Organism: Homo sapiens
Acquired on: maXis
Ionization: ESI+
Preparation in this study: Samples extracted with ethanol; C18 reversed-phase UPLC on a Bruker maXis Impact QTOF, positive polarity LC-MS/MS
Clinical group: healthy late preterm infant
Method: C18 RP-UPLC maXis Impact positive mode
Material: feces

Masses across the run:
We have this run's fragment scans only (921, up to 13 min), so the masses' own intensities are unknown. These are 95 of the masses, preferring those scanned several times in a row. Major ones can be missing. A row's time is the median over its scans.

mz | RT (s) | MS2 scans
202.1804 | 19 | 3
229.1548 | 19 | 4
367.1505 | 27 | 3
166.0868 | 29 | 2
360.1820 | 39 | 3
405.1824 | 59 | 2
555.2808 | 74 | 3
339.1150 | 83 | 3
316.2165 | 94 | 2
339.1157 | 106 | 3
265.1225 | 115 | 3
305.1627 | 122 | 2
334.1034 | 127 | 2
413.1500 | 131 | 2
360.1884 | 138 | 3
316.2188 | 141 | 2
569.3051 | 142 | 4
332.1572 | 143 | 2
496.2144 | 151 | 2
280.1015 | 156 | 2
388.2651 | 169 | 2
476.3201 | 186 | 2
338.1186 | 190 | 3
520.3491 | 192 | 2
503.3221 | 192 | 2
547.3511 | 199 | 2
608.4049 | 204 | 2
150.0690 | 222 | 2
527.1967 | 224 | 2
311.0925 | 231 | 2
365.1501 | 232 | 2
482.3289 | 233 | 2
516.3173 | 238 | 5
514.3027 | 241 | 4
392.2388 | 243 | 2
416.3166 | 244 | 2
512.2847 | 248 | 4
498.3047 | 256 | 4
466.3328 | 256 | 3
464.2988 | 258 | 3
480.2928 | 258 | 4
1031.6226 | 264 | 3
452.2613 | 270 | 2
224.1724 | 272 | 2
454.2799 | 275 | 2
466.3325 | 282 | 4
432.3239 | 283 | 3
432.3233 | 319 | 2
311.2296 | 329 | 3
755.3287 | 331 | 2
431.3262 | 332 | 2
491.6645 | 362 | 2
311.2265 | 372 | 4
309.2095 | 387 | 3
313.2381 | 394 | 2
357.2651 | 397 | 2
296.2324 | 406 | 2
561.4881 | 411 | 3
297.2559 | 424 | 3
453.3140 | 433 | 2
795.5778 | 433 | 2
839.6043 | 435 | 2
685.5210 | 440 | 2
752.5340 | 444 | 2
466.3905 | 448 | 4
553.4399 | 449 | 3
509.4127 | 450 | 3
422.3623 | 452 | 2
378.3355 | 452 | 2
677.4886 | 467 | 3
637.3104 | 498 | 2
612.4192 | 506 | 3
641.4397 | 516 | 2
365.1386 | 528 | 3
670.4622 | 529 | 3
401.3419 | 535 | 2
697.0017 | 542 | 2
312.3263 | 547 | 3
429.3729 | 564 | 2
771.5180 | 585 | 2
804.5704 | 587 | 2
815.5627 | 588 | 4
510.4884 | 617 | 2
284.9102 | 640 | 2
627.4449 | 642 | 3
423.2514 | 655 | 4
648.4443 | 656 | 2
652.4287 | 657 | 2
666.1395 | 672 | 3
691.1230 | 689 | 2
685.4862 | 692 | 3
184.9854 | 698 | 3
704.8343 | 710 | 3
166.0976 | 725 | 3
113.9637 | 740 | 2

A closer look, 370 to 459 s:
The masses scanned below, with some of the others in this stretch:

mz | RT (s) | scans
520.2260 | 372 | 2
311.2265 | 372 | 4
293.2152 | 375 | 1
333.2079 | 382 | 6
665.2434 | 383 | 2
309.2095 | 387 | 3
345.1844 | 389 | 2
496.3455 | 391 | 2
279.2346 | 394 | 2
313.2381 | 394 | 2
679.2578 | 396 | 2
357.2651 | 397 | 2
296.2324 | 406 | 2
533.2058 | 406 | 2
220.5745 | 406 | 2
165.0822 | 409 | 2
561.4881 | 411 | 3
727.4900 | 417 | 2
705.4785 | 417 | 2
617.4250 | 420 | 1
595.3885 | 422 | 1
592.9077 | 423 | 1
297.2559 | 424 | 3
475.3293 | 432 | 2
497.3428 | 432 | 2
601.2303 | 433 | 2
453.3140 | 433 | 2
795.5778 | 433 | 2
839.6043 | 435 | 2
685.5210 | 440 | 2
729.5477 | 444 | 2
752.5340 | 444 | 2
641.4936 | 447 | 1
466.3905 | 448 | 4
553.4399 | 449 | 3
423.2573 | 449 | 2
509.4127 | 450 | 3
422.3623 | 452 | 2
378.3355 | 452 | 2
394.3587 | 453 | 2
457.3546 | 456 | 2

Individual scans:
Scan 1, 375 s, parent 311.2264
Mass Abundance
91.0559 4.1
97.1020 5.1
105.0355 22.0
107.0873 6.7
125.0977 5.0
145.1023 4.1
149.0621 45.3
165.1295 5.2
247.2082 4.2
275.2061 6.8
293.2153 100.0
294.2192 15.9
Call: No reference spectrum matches. Formula: undetermined. Precursor loses H2O to 293.2153. Low-mass fragments fit 97.1020 C7H13+.

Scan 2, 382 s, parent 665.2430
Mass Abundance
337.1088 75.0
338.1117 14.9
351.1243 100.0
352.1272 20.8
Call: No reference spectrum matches. Ranked ion formulas (unconfirmed): C32H41O15+, score 0.47.

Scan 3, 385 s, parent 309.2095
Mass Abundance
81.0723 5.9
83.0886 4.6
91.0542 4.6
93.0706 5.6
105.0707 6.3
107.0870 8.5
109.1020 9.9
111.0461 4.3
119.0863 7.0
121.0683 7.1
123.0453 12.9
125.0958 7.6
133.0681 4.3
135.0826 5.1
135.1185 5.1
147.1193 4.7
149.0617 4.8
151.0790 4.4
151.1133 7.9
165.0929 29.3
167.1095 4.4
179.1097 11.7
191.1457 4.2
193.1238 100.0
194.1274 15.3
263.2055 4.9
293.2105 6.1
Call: Ion C18H29O4+, likely [M+H]+ of C18H28O4; structure open.
Peak assignments: 193.1238 C12H17O2+; 125.0958 C8H13O+; 123.0453 C7H7O2+; 119.0863 C9H11+; 109.1020 C8H13+; 107.0870 C8H11+; 105.0707 C8H9+; 93.0706 C7H9+; 91.0542 C7H7+

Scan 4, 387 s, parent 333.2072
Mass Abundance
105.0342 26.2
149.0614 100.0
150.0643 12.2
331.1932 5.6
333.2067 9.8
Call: Ion formula probably C20H29O4+. The call may need more than this one scan. Some main peaks are unassigned, so the spectrum may be mixed.

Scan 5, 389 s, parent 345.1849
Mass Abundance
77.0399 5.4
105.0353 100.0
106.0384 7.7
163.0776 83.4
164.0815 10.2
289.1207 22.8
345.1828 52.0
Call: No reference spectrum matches. Formula: undetermined. Precursor loses C4H8 to 289.1207. Low-mass fragments fit 77.0399 C6H5+.

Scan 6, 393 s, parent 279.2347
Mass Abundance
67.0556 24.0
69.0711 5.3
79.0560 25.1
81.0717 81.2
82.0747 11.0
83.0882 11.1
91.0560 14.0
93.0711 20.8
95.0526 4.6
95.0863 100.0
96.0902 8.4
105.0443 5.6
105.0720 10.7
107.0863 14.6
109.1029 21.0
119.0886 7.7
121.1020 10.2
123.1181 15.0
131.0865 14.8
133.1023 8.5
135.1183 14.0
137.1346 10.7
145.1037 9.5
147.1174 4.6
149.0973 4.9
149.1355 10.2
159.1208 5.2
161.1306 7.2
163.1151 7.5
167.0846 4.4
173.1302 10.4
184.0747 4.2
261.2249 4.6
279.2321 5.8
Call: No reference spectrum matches. Formula: undetermined. Low-mass fragments fit 135.1183 C10H15+, 133.1023 C10H13+, 123.1181 C9H15+, 121.1020 C9H13+, 107.0863 C8H11+, 95.0863 C7H11+, 93.0711 C7H9+, 69.0711 C5H9+, 67.0556 C5H7+.

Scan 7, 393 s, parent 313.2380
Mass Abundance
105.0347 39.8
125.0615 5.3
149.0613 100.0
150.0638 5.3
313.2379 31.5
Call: Ion formula probably C18H33O4+. The call may need more than this one scan. Some main peaks are unassigned, so the spectrum may be mixed.

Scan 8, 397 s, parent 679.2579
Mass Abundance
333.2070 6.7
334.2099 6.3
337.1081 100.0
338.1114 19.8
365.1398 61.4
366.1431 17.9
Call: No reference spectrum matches. Ranked ion formulas (unconfirmed): C31H44NaO15+, score 0.15.

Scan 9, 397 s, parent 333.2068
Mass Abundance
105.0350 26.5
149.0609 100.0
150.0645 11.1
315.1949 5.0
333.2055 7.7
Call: Ion formula probably C20H29O4+. The call may need more than this one scan.
Peak assignments: 333.2055 precursor; 315.1949 C20H27O3+ (loss of H2O); 149.0609 C9H9O2+
Ranked candidates for C20H28O4 [M+H]+: CC(C)(O)c1ccc2c(c1)C(O)CC1C(C)(C(=O)O)CCCC21C (0.09); CC12CCC3C(C(C(=O)O)C=C4CC(O)CCC43C)C1CCC2=O (0.03); something else (0.88)

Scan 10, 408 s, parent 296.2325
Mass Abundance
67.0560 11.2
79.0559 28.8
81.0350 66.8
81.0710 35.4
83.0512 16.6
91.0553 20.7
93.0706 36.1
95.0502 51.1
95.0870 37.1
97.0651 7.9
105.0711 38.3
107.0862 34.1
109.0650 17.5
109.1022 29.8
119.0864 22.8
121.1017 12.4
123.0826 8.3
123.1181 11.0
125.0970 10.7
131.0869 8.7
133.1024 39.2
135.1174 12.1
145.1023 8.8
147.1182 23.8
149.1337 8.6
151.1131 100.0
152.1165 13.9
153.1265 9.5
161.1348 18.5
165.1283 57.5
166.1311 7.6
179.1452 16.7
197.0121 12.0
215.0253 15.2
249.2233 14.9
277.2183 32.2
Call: Tentatively the lipid FA 18:3;O (C18H30O3, [M+H]+). The selected precursor is its M+1 isotope peak.

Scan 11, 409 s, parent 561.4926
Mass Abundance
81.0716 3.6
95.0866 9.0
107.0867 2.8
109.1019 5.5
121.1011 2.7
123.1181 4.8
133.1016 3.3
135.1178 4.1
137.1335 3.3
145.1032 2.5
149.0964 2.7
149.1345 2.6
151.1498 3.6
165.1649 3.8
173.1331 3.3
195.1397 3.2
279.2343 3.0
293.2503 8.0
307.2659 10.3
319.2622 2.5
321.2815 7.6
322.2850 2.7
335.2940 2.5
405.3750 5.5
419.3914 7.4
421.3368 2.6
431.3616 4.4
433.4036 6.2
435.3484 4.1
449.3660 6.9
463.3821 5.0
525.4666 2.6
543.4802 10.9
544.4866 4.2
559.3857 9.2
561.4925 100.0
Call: Ion formula probably C36H65O4+. Likely class: Fatty Acyls.
Peak assignments: 561.4925 precursor; 544.4866 C36H64O3+•; 543.4802 C36H63O3+ (loss of H2O); 525.4666 C36H61O2+ (loss of 2 H2O); 463.3821 C29H51O4+ (loss of C7H14); 449.3660 C28H49O4+; 435.3484 C27H47O4+; 433.4036 C29H53O2+; 419.3914 C28H51O2+; 405.3750 C27H49O2+; 335.2940 C22H39O2+; 321.2815 C21H37O2+; 319.2622 C21H35O2+; 307.2659 C20H35O2+; 293.2503 C19H33O2+; 279.2343 C18H31O2+; 195.1397 C12H19O2+; 173.1331 C13H17+; 165.1649 C12H21+; 149.0964 C10H13O+; 137.1335 C10H17+; 135.1178 C10H15+; 133.1016 C10H13+; 123.1181 C9H15+; 121.1011 C9H13+; 109.1019 C8H13+; 107.0867 C8H11+; 95.0866 C7H11+

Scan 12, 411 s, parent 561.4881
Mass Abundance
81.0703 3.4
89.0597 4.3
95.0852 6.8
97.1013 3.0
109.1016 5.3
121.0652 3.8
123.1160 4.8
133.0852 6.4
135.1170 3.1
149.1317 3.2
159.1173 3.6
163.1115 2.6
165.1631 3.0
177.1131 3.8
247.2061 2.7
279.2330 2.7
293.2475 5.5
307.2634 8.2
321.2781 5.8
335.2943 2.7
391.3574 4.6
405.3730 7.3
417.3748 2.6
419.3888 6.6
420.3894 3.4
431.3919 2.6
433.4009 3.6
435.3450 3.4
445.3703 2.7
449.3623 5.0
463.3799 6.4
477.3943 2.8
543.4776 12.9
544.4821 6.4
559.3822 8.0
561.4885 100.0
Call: Ion formula probably C36H65O4+.
Peak assignments: 561.4885 precursor; 543.4776 C36H63O3+ (loss of H2O); 477.3943 C30H53O4+ (loss of C6H12); 463.3799 C29H51O4+ (loss of C7H14); 449.3623 C28H49O4+; 445.3703 C29H49O3+; 435.3450 C27H47O4+; 431.3919 C29H51O2+; 419.3888 C28H51O2+; 417.3748 C28H49O2+; 405.3730 C27H49O2+; 391.3574 C26H47O2+; 335.2943 C22H39O2+; 321.2781 C21H37O2+; 307.2634 C20H35O2+; 293.2475 C19H33O2+; 279.2330 C18H31O2+; 247.2061 C17H27O+; 165.1631 C12H21+; 163.1115 C11H15O+; 159.1173 C12H15+; 149.1317 C11H17+; 135.1170 C10H15+; 123.1160 C9H15+; 121.0652 C8H9O+; 109.1016 C8H13+; 97.1013 C7H13+; 95.0852 C7H11+; 81.0703 C6H9+

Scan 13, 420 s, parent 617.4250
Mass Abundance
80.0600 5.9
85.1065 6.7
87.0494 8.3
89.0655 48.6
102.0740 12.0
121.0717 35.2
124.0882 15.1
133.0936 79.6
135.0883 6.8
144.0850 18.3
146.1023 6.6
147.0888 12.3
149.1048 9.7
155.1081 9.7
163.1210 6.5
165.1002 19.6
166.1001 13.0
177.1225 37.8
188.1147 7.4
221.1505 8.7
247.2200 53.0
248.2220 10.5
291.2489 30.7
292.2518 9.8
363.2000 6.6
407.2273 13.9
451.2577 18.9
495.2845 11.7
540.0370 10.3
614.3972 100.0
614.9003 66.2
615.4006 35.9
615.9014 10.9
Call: Ion formula probably C33H61O10+. This ion alone may not settle the call.

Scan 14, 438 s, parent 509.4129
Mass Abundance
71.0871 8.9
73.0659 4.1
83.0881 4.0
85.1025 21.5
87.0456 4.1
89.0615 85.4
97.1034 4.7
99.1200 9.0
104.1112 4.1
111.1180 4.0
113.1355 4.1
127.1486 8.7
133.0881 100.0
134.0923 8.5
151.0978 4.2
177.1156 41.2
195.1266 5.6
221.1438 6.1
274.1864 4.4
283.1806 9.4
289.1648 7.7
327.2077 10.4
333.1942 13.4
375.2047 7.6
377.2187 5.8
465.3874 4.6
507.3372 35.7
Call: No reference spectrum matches. Formula: undetermined. Low-mass fragments fit 127.1486 C9H19+, 85.1025 C6H13+.

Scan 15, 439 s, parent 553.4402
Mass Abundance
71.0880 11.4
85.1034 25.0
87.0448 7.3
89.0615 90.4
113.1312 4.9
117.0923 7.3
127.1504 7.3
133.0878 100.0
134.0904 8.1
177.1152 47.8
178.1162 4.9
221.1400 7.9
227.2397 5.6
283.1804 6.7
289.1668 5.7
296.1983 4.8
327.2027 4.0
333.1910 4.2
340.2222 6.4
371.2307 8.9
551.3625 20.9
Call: Ion formula probably C28H61N2O8+. This ion alone may not settle the call. Some main peaks are unassigned, so the spectrum may be mixed.

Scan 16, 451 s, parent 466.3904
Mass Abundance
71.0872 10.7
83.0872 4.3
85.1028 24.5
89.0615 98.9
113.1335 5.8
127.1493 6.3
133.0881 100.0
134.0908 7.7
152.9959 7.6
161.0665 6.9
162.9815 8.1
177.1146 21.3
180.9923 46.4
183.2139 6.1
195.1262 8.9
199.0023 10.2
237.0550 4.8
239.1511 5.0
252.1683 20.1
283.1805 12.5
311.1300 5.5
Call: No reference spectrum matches. Formula: undetermined. Low-mass fragments fit 127.1493 C9H19+, 113.1335 C8H17+.

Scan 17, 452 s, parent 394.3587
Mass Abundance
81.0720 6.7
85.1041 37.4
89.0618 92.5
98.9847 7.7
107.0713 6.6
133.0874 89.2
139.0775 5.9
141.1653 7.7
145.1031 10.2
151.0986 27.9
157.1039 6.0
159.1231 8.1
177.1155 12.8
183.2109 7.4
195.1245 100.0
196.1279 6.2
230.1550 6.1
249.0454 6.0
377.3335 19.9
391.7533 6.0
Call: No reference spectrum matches. Formula: undetermined. Precursor loses NH3 to 377.3335. Low-mass fragments fit 107.0713 C4H11O3+.

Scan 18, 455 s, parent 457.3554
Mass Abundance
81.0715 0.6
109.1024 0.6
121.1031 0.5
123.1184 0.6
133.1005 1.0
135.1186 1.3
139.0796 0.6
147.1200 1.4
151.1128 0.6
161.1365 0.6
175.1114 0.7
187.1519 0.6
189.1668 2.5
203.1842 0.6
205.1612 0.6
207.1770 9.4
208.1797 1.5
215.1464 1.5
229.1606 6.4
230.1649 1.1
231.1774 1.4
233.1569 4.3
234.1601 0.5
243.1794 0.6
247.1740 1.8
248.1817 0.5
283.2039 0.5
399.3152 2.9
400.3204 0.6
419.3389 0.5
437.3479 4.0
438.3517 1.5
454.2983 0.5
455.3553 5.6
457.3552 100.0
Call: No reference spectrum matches. Formula: undetermined. Precursor loses HF to 437.3479. Low-mass fragments fit 151.1128 C10H15O+, 109.1024 C8H13+.

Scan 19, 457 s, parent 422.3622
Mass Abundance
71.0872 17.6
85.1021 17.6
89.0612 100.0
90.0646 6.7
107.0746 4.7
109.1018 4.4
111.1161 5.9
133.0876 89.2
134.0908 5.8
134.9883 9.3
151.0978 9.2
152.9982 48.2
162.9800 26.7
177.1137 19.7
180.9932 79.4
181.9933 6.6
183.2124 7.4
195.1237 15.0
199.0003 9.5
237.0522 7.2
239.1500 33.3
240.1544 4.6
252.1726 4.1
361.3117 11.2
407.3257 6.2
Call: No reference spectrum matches. Formula: undetermined. Low-mass fragments fit 111.1161 C8H15+, 85.1021 C6H13+.

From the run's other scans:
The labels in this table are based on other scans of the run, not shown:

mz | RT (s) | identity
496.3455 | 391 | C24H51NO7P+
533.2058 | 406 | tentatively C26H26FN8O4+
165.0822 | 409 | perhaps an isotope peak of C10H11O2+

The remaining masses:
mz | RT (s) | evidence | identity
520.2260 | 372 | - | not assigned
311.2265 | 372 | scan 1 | not assigned
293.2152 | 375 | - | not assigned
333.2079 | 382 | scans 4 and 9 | tentatively C20H29O4+ (the spectrum may be mixed)
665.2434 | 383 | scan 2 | not assigned
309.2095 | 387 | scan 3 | probably C18H28O4 [M+H]+
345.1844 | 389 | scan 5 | not assigned
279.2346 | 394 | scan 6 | not assigned
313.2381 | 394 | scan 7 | tentatively C18H33O4+ (the spectrum may be mixed)
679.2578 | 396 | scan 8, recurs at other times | not assigned (perhaps background, or a peak's tail)
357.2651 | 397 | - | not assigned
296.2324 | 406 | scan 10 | perhaps an isotope peak of C18H31O3+
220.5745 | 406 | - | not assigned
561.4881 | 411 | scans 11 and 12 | tentatively C36H65O4+
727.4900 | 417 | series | likely a PEG-type polymer or detergent, in a series with steps of C2H4O
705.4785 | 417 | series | likely a PEG-type polymer or detergent, in a series with steps of C2H4O
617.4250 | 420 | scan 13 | tentatively C33H61O10+
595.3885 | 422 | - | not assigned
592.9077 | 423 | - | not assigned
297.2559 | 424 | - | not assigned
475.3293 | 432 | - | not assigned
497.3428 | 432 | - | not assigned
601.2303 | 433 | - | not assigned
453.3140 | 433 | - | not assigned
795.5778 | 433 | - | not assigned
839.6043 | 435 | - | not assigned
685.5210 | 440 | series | likely a PEG-type polymer or detergent, in a series with steps of C2H4O
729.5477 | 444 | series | likely a PEG-type polymer or detergent, in a series with steps of C2H4O
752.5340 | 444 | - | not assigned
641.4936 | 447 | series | likely a PEG-type polymer or detergent, in a series with steps of C2H4O
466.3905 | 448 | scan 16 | not assigned
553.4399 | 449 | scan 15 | tentatively C28H61N2O8+ (the spectrum may be mixed)
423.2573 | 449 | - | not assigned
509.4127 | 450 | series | likely a PEG-type polymer or detergent, in a series with steps of C2H4O
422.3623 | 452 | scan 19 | not assigned
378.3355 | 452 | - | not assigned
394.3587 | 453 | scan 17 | not assigned
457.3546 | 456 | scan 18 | not assigned